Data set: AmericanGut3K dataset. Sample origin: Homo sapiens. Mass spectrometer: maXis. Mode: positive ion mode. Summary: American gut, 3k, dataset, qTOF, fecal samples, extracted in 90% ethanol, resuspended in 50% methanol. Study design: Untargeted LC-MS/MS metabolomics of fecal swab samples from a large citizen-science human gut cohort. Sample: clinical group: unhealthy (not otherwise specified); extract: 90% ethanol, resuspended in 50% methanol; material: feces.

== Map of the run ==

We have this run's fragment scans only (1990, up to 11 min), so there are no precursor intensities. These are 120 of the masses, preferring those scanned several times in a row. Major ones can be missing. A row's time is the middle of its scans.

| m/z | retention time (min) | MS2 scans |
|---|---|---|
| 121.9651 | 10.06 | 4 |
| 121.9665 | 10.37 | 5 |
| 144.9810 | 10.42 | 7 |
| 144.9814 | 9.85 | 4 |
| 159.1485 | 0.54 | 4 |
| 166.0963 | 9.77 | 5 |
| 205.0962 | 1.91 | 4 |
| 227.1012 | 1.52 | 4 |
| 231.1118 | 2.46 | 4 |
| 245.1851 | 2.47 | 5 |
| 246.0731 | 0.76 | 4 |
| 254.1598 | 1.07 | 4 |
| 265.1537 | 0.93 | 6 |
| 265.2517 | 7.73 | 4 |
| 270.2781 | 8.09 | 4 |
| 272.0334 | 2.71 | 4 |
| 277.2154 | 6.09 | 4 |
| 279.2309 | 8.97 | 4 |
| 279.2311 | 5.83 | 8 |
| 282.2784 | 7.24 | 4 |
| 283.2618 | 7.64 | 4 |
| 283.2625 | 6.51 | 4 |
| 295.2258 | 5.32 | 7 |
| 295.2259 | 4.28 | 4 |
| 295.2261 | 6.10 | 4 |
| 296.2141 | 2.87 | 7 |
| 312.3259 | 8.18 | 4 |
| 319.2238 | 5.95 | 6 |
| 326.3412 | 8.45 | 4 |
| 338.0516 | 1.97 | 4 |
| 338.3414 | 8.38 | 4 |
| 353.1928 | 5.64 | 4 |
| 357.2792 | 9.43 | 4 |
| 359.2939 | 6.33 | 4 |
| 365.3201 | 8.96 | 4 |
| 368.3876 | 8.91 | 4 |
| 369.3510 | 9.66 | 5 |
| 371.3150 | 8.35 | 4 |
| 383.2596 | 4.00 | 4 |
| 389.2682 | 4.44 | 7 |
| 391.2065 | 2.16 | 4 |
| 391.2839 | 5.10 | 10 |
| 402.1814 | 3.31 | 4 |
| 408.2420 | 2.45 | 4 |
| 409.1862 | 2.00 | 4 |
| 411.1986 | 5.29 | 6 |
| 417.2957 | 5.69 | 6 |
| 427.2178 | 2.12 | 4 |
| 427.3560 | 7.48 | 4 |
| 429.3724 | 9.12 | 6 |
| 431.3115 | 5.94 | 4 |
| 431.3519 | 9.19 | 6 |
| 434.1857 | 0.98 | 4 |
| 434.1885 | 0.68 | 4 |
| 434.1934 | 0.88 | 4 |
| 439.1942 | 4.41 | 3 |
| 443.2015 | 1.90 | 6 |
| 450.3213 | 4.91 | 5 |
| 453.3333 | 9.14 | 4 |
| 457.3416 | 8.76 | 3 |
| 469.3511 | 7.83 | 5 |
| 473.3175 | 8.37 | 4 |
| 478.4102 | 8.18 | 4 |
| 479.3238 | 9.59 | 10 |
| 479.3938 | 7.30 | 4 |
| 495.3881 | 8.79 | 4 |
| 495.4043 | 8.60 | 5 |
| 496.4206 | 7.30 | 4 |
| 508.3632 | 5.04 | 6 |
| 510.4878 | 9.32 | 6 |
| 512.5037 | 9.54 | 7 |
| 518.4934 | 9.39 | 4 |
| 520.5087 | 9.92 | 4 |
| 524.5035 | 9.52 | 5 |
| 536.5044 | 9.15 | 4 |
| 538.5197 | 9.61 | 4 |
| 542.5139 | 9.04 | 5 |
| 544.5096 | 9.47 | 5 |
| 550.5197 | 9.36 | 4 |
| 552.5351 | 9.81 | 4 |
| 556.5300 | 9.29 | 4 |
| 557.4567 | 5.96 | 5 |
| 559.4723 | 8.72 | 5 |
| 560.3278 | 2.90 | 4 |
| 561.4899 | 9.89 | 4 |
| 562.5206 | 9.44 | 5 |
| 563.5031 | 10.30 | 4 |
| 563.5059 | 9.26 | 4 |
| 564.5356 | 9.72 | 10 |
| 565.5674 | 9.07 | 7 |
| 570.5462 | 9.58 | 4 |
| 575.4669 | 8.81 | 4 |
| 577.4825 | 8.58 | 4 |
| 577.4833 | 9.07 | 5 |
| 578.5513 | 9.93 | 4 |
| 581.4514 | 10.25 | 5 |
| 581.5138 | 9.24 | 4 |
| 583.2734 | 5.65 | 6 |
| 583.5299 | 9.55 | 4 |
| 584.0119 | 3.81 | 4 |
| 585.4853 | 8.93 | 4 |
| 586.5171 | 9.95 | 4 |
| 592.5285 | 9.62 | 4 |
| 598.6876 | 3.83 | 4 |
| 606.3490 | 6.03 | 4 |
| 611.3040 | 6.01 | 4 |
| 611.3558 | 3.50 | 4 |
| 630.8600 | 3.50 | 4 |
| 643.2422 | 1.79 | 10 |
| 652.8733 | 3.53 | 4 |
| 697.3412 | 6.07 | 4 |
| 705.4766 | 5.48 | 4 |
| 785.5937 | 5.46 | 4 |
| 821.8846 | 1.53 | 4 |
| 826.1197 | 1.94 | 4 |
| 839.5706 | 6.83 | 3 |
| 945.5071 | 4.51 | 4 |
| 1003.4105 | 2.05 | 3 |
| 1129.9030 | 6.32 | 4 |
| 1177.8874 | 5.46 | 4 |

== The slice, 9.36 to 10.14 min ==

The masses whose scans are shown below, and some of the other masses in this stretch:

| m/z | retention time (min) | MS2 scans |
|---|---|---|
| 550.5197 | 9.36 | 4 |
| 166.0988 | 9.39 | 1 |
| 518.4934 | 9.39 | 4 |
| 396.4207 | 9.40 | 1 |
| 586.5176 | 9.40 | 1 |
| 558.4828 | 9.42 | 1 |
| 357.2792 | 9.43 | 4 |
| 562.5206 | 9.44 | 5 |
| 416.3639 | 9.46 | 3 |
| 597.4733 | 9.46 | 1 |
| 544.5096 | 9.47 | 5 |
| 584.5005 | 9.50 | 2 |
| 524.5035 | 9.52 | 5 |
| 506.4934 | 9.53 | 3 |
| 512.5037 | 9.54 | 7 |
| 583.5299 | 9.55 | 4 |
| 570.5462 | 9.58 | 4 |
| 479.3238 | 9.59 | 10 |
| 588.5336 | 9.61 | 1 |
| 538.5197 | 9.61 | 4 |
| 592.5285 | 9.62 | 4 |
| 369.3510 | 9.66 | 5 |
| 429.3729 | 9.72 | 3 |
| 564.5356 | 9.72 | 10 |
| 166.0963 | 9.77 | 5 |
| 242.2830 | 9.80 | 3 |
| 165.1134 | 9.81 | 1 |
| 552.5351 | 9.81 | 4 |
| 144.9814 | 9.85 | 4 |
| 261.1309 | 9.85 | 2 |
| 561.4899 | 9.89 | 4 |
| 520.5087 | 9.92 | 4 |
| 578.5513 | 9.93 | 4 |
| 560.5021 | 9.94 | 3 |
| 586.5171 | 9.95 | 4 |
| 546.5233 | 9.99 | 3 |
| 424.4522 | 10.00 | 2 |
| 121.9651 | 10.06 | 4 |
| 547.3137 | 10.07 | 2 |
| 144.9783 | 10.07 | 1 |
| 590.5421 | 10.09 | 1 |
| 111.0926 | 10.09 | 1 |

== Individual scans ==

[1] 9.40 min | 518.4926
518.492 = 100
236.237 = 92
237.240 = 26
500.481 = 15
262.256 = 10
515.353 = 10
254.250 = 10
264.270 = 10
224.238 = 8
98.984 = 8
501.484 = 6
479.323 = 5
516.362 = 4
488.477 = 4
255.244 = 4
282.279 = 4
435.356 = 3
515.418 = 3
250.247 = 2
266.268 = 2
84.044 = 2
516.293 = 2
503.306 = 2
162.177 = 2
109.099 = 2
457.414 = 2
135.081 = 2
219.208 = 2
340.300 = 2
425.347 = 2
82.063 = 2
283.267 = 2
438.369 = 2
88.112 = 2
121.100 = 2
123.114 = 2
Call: Best ion formula, uncertain: C34H64NO2+. A better scan would help confirm this.
Peak assignments:
- m/z 236.237 C16H30N+
- m/z 282.279 C18H36NO+
- m/z 488.477 C33H62NO+ (CH2O lost)
- m/z 500.481 C34H62NO+ (H2O lost)
- m/z 518.492 C34H64NO2+ precursor

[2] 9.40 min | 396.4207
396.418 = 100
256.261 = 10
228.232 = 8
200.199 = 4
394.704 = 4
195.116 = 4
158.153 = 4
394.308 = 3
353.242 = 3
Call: Best ion formula, uncertain: C26H54NO+. A better scan would help confirm this.
Peak assignments:
- m/z 158.153 C9H20NO+
- m/z 200.199 C12H26NO+
- m/z 228.232 C14H30NO+
- m/z 256.261 C16H34NO+
- m/z 396.418 C26H54NO+ precursor
Possible structures for C26H53NO [M+H]+ (probability):
- 16-methyl-N-octylheptadecanamide, CCCCCCCCNC(=O)CCCCCCCCCCCCCCC(C)C, p=0.12
- N-octyloctadecanamide, CCCCCCCCCCCCCCCCCC(=O)NCCCCCCCC, p=0.11
- N-(2-ethylhexyl)-16-methylheptadecanamide, CCCCC(CC)CNC(=O)CCCCCCCCCCCCCCC(C)C, p=0.03
- none of these, p=0.74

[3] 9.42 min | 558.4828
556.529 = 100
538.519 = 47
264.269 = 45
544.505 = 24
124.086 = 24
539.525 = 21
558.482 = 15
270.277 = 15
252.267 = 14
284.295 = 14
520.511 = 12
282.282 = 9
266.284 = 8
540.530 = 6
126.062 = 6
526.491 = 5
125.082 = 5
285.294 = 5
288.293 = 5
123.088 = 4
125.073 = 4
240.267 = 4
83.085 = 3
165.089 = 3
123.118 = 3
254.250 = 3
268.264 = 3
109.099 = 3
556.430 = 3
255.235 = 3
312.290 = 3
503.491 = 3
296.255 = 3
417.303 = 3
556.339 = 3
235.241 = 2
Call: Ion formula C34H65NNaO3+; adduct and structure open. Another ion of the same compound would help confirm this. Much of the strong signal is not assigned to this ion.

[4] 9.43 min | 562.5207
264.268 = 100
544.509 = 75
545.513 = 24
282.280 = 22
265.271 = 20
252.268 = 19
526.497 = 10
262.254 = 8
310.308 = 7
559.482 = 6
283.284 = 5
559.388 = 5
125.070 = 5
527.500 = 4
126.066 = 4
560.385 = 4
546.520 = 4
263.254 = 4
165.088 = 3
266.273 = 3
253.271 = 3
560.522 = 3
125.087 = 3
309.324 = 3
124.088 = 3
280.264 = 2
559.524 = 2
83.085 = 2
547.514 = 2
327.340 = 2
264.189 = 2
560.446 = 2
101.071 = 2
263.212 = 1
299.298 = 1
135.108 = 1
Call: Level 3: Cer 18:1;O2/18:2 | C36H67NO3 | [M+H]+.
Peak assignments:
- m/z 252.268 C17H34N+
- m/z 264.268 C18H34N+
- m/z 282.280 C18H36NO+
- m/z 310.308 C20H40NO+
- m/z 526.497 C36H64NO+ (2 H2O lost)
- m/z 544.509 C36H66NO2+ (H2O lost)

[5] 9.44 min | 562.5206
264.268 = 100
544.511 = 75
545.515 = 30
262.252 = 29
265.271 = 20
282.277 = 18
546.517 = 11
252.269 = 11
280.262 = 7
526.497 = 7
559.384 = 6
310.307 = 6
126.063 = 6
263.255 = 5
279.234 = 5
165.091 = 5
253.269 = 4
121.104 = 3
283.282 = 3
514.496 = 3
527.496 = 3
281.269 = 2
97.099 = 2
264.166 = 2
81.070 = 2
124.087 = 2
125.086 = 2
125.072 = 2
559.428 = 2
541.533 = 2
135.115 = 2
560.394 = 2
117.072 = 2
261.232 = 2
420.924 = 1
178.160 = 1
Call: Lipid: Cer 18:1;O2/18:2 (C36H67NO3, [M+H]+).
Peak assignments:
- m/z 165.091 C10H13O2+
- m/z 262.252 C18H32N+
- m/z 264.268 C18H34N+
- m/z 280.262 C18H34NO+
- m/z 282.277 C18H36NO+
- m/z 310.307 C20H40NO+
- m/z 526.497 C36H64NO+ (2 H2O lost)

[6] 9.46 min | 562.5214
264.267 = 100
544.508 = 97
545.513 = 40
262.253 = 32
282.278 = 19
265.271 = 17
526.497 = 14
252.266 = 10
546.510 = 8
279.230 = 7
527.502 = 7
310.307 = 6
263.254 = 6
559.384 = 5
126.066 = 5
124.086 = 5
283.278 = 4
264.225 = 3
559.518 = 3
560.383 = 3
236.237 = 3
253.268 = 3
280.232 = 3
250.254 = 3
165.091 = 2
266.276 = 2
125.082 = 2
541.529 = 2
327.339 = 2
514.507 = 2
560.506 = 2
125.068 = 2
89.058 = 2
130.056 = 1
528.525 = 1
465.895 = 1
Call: Ion C36H68NO3+, likely [M+H]+ of C36H67NO3; structure open.
Peak assignments:
- m/z 252.266 C17H34N+
- m/z 262.253 C18H32N+
- m/z 264.267 C18H34N+
- m/z 279.230 C18H31O2+
- m/z 282.278 C18H36NO+
- m/z 310.307 C20H40NO+
- m/z 526.497 C36H64NO+ (2 H2O lost)
- m/z 544.508 C36H66NO2+ (H2O lost)

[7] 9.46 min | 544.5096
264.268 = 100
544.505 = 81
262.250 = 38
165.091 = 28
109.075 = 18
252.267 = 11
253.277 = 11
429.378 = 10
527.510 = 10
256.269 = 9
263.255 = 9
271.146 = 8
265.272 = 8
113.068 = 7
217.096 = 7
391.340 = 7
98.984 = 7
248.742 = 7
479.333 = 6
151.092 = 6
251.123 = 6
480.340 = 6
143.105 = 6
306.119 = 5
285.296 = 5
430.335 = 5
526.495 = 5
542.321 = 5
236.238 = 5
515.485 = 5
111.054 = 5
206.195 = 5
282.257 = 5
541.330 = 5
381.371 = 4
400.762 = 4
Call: Elutes with scan 4, and together they fit one molecule, C36H67NO3, as [M+H]+ there and [M+H-H2O]+ here. The ion is then C36H66NO2+.
Peak assignments:
- m/z 143.105 C8H15O2+
- m/z 165.091 C10H13O2+
- m/z 252.267 C17H34N+
- m/z 262.250 C18H32N+
- m/z 264.268 C18H34N+
- m/z 381.371 C25H49O2+
- m/z 526.495 C36H64NO+ (H2O lost)
- m/z 544.505 C36H66NO2+ precursor

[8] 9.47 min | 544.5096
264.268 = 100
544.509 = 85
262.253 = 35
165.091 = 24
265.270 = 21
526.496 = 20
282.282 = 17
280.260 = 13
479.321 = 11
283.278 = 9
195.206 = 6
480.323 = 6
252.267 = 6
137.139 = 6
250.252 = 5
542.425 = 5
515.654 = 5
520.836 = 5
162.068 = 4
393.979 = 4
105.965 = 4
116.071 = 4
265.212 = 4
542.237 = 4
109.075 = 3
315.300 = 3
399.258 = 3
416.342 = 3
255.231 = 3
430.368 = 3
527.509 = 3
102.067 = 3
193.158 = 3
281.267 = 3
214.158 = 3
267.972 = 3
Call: Comes out with scan 4, and together they fit one molecule, C36H67NO3, as [M+H]+ there and [M+H-H2O]+ here. The ion is then C36H66NO2+.
Peak assignments:
- m/z 165.091 C10H13O2+
- m/z 250.252 C17H32N+
- m/z 252.267 C17H34N+
- m/z 262.253 C18H32N+
- m/z 264.268 C18H34N+
- m/z 280.260 C18H34NO+
- m/z 526.496 C36H64NO+ (H2O lost)
- m/z 544.509 C36H66NO2+ precursor

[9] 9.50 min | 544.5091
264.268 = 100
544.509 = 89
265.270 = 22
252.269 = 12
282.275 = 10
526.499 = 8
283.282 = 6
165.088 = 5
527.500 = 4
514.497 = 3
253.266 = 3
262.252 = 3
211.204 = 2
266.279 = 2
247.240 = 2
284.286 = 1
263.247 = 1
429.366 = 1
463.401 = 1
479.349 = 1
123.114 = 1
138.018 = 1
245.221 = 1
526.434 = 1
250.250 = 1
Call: Appears at about the same time as scan 4, and the two masses fit one molecule, C36H67NO3, as [M+H]+ there and [M+H-H2O]+ here. So this ion is probably C36H66NO2+.
Peak assignments:
- m/z 252.269 C17H34N+
- m/z 264.268 C18H34N+
- m/z 282.275 C18H36NO+
- m/z 526.499 C36H64NO+ (H2O lost)
- m/z 544.509 C36H66NO2+ precursor

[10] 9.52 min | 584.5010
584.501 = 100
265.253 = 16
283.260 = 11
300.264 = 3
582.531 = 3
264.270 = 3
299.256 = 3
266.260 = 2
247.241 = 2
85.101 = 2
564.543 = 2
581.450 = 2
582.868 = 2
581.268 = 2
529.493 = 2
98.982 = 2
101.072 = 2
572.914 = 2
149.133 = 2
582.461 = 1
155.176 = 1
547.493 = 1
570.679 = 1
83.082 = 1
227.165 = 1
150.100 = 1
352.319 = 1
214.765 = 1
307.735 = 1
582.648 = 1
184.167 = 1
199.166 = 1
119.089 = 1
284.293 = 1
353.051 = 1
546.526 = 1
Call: Elutes with scan 4, and the two masses fit one molecule, C36H67NO3, as [M+H]+ there and [M+Na]+ here. A weak lead: Cer 36:3;O2, C36H67NO3, [M+Na]+. Another ion of the same compound would help confirm this.
Peak assignments:
- m/z 85.101 C6H13+
- m/z 247.241 C18H31+
- m/z 265.253 C18H33O+
- m/z 283.260 C18H35O2+
- m/z 284.293 C18H38NO+
- m/z 299.256 C18H35O3+
- m/z 300.264 C19H35NNa+
- m/z 584.501 C36H67NNaO3+ precursor

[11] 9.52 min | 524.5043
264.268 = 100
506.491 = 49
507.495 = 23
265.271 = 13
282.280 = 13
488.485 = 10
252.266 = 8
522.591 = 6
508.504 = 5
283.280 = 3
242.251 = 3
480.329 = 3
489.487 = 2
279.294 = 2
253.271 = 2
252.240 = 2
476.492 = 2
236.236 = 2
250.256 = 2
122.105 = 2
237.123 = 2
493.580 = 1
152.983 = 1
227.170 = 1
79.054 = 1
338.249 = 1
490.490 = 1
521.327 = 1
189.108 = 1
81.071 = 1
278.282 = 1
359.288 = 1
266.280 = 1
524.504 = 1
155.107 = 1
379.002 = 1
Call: ceramide; Cer 18:1;O2/15:0; C33H65NO3; [M+H]+. Double-bond positions are not determined.
Peak assignments:
- m/z 252.266 C17H34N+
- m/z 264.268 C18H34N+
- m/z 506.491 C33H64NO2+ (H2O lost)
- m/z 524.504 C33H66NO3+ precursor

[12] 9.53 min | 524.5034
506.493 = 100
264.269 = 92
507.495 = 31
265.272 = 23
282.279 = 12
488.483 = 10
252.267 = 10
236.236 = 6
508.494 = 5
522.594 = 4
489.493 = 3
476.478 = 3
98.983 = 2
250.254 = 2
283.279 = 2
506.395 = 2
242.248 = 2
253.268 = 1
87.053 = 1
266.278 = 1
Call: Fragments are those of a ceramide. Mass fits Cer 18:1;O2/15:0, C33H65NO3, as [M+H]+. Double-bond positions are not determined.
Peak assignments:
- m/z 236.236 C16H30N+
- m/z 252.267 C17H34N+
- m/z 264.269 C18H34N+
- m/z 282.279 C18H36NO+
- m/z 488.483 C33H62NO+ (2 H2O lost)
- m/z 506.493 C33H64NO2+ (H2O lost)

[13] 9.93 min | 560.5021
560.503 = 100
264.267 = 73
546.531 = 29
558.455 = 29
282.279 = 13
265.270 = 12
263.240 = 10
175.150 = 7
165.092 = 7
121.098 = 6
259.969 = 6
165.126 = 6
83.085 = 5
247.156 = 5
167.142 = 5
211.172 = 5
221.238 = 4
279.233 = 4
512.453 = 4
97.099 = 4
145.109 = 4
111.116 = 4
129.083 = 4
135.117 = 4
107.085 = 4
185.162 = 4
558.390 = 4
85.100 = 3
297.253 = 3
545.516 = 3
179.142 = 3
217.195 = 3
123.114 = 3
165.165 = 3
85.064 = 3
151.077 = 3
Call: Probably Cer 36:4;O2, C36H65NO3, as [M+H]+.
Peak assignments:
- m/z 83.085 C6H11+
- m/z 85.100 C6H13+
- m/z 97.099 C7H13+
- m/z 107.085 C8H11+
- m/z 111.116 C8H15+
- m/z 135.117 C10H15+
- m/z 165.126 C11H17O+
- m/z 167.142 C11H19O+
- m/z 179.142 C12H19O+
- m/z 217.195 C16H25+
- m/z 264.267 C18H34N+
- m/z 282.279 C18H36NO+
- m/z 560.503 C36H66NO3+ precursor

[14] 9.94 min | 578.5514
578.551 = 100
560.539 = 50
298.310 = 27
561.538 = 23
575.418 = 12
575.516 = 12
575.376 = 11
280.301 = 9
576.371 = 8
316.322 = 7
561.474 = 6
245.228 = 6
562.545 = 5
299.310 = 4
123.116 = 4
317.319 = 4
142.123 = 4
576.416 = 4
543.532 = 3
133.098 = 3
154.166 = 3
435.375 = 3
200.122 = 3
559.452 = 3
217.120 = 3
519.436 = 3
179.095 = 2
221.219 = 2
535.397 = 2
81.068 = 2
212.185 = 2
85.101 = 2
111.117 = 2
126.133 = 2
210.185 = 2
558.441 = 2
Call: Best ion formula, uncertain: C37H72NO3+. A better scan would help confirm this.

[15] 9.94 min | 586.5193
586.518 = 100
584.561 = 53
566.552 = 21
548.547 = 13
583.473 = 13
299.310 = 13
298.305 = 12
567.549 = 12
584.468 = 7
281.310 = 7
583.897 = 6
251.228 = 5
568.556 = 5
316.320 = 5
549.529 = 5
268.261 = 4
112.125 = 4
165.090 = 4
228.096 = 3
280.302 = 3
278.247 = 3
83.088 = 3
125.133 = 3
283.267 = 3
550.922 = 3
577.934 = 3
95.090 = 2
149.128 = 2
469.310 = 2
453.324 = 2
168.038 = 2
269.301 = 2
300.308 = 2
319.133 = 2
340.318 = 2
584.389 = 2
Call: Best ion formula, uncertain: C38H68NO3+. A better scan would help confirm this. Much of the strong signal is not assigned to this ion.

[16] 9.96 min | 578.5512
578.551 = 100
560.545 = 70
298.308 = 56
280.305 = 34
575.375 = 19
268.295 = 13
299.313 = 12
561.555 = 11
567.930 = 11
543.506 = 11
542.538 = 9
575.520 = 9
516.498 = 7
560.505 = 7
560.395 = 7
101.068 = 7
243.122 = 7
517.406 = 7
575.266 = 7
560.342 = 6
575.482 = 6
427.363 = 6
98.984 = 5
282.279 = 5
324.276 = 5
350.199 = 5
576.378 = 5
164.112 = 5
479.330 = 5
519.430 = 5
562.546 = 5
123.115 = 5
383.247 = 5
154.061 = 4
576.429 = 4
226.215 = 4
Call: Best ion formula, uncertain: C37H72NO3+. A better scan would help confirm this.

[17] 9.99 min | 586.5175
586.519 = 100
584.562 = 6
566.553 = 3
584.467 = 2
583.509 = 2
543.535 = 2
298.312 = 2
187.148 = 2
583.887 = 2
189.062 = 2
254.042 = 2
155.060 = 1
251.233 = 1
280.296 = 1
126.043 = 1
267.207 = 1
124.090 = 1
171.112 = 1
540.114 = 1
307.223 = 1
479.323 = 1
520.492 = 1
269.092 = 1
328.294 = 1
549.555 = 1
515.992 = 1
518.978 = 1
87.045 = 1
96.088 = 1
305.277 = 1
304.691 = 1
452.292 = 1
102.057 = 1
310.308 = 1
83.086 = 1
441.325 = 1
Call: Best ion formula, uncertain: C38H68NO3+. A better scan would help confirm this.

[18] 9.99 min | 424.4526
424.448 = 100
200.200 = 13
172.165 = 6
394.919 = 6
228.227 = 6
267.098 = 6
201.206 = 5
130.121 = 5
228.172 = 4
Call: Best ion formula, uncertain: C28H58NO+. A better scan would help confirm this.

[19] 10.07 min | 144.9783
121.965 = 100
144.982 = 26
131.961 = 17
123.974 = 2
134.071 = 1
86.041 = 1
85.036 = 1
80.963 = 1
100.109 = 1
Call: Likely inorganic or metal-containing ion. A better scan would help confirm this.

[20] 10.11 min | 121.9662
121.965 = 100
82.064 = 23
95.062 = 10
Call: Likely inorganic or metal-containing ion. A better scan would help confirm this.

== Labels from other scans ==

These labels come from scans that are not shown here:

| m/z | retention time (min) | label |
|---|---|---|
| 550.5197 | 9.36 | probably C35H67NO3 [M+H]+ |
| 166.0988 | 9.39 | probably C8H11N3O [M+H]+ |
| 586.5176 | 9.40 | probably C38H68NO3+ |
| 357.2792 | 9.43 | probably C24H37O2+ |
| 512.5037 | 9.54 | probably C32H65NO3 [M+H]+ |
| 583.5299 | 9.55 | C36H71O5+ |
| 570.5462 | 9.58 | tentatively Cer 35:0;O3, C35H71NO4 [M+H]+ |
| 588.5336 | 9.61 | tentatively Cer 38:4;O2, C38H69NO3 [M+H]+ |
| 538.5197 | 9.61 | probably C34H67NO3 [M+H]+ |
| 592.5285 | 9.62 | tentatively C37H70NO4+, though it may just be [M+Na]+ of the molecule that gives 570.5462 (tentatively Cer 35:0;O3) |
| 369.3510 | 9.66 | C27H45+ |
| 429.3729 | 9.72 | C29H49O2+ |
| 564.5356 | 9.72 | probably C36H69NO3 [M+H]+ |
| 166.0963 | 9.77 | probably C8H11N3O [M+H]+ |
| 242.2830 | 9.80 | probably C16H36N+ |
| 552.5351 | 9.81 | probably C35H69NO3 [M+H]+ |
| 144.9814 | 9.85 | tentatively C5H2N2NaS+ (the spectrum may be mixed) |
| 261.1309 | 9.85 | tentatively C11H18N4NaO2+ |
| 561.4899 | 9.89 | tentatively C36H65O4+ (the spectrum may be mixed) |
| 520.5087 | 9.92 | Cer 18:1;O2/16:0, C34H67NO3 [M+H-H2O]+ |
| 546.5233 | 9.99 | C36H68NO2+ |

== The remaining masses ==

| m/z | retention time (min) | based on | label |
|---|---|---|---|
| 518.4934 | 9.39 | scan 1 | tentatively C34H64NO2+ |
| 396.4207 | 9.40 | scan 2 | tentatively C26H54NO+ |
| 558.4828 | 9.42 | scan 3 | probably C34H65NNaO3+ (the spectrum may be mixed) |
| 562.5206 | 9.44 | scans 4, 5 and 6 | Cer 18:1;O2/18:2, C36H67NO3 [M+H]+ |
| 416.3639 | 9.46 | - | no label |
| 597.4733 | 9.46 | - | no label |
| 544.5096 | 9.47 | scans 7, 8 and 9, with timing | probably [M+H-H2O]+ of the molecule that gives 562.5206 (Cer 18:1;O2/18:2) |
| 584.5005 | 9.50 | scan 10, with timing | probably [M+Na]+ of the molecule that gives 562.5206 (Cer 18:1;O2/18:2) |
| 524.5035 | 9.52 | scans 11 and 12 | Cer 18:1;O2/15:0, C33H65NO3 [M+H]+ |
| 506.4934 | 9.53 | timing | probably [M+H-H2O]+ of the molecule that gives 524.5035 (Cer 18:1;O2/15:0) |
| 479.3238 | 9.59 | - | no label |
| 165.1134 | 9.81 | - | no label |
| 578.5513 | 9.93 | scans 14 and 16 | tentatively C37H72NO3+ |
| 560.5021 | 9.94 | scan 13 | likely Cer 36:4;O2, C36H65NO3 [M+H]+ |
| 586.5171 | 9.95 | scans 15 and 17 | tentatively C38H68NO3+ (the spectrum may be mixed) |
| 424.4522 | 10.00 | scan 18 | tentatively C28H58NO+ |
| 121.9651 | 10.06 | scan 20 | probably an inorganic or metal-containing ion |
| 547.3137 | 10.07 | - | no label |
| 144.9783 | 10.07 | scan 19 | probably an inorganic or metal-containing ion |
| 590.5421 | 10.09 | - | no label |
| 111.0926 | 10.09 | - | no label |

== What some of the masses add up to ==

- At 9.44 min, 3 masses probably come from one molecule, Cer 18:1;O2/18:2 (C36H67NO3): 562.5206 [M+H]+, 584.5005 [M+Na]+ and 544.5096 [M+H-H2O]+.
- At 9.52 min, 2 masses probably come from one molecule, Cer 18:1;O2/15:0 (C33H65NO3): 524.5035 [M+H]+ and 506.4934 [M+H-H2O]+.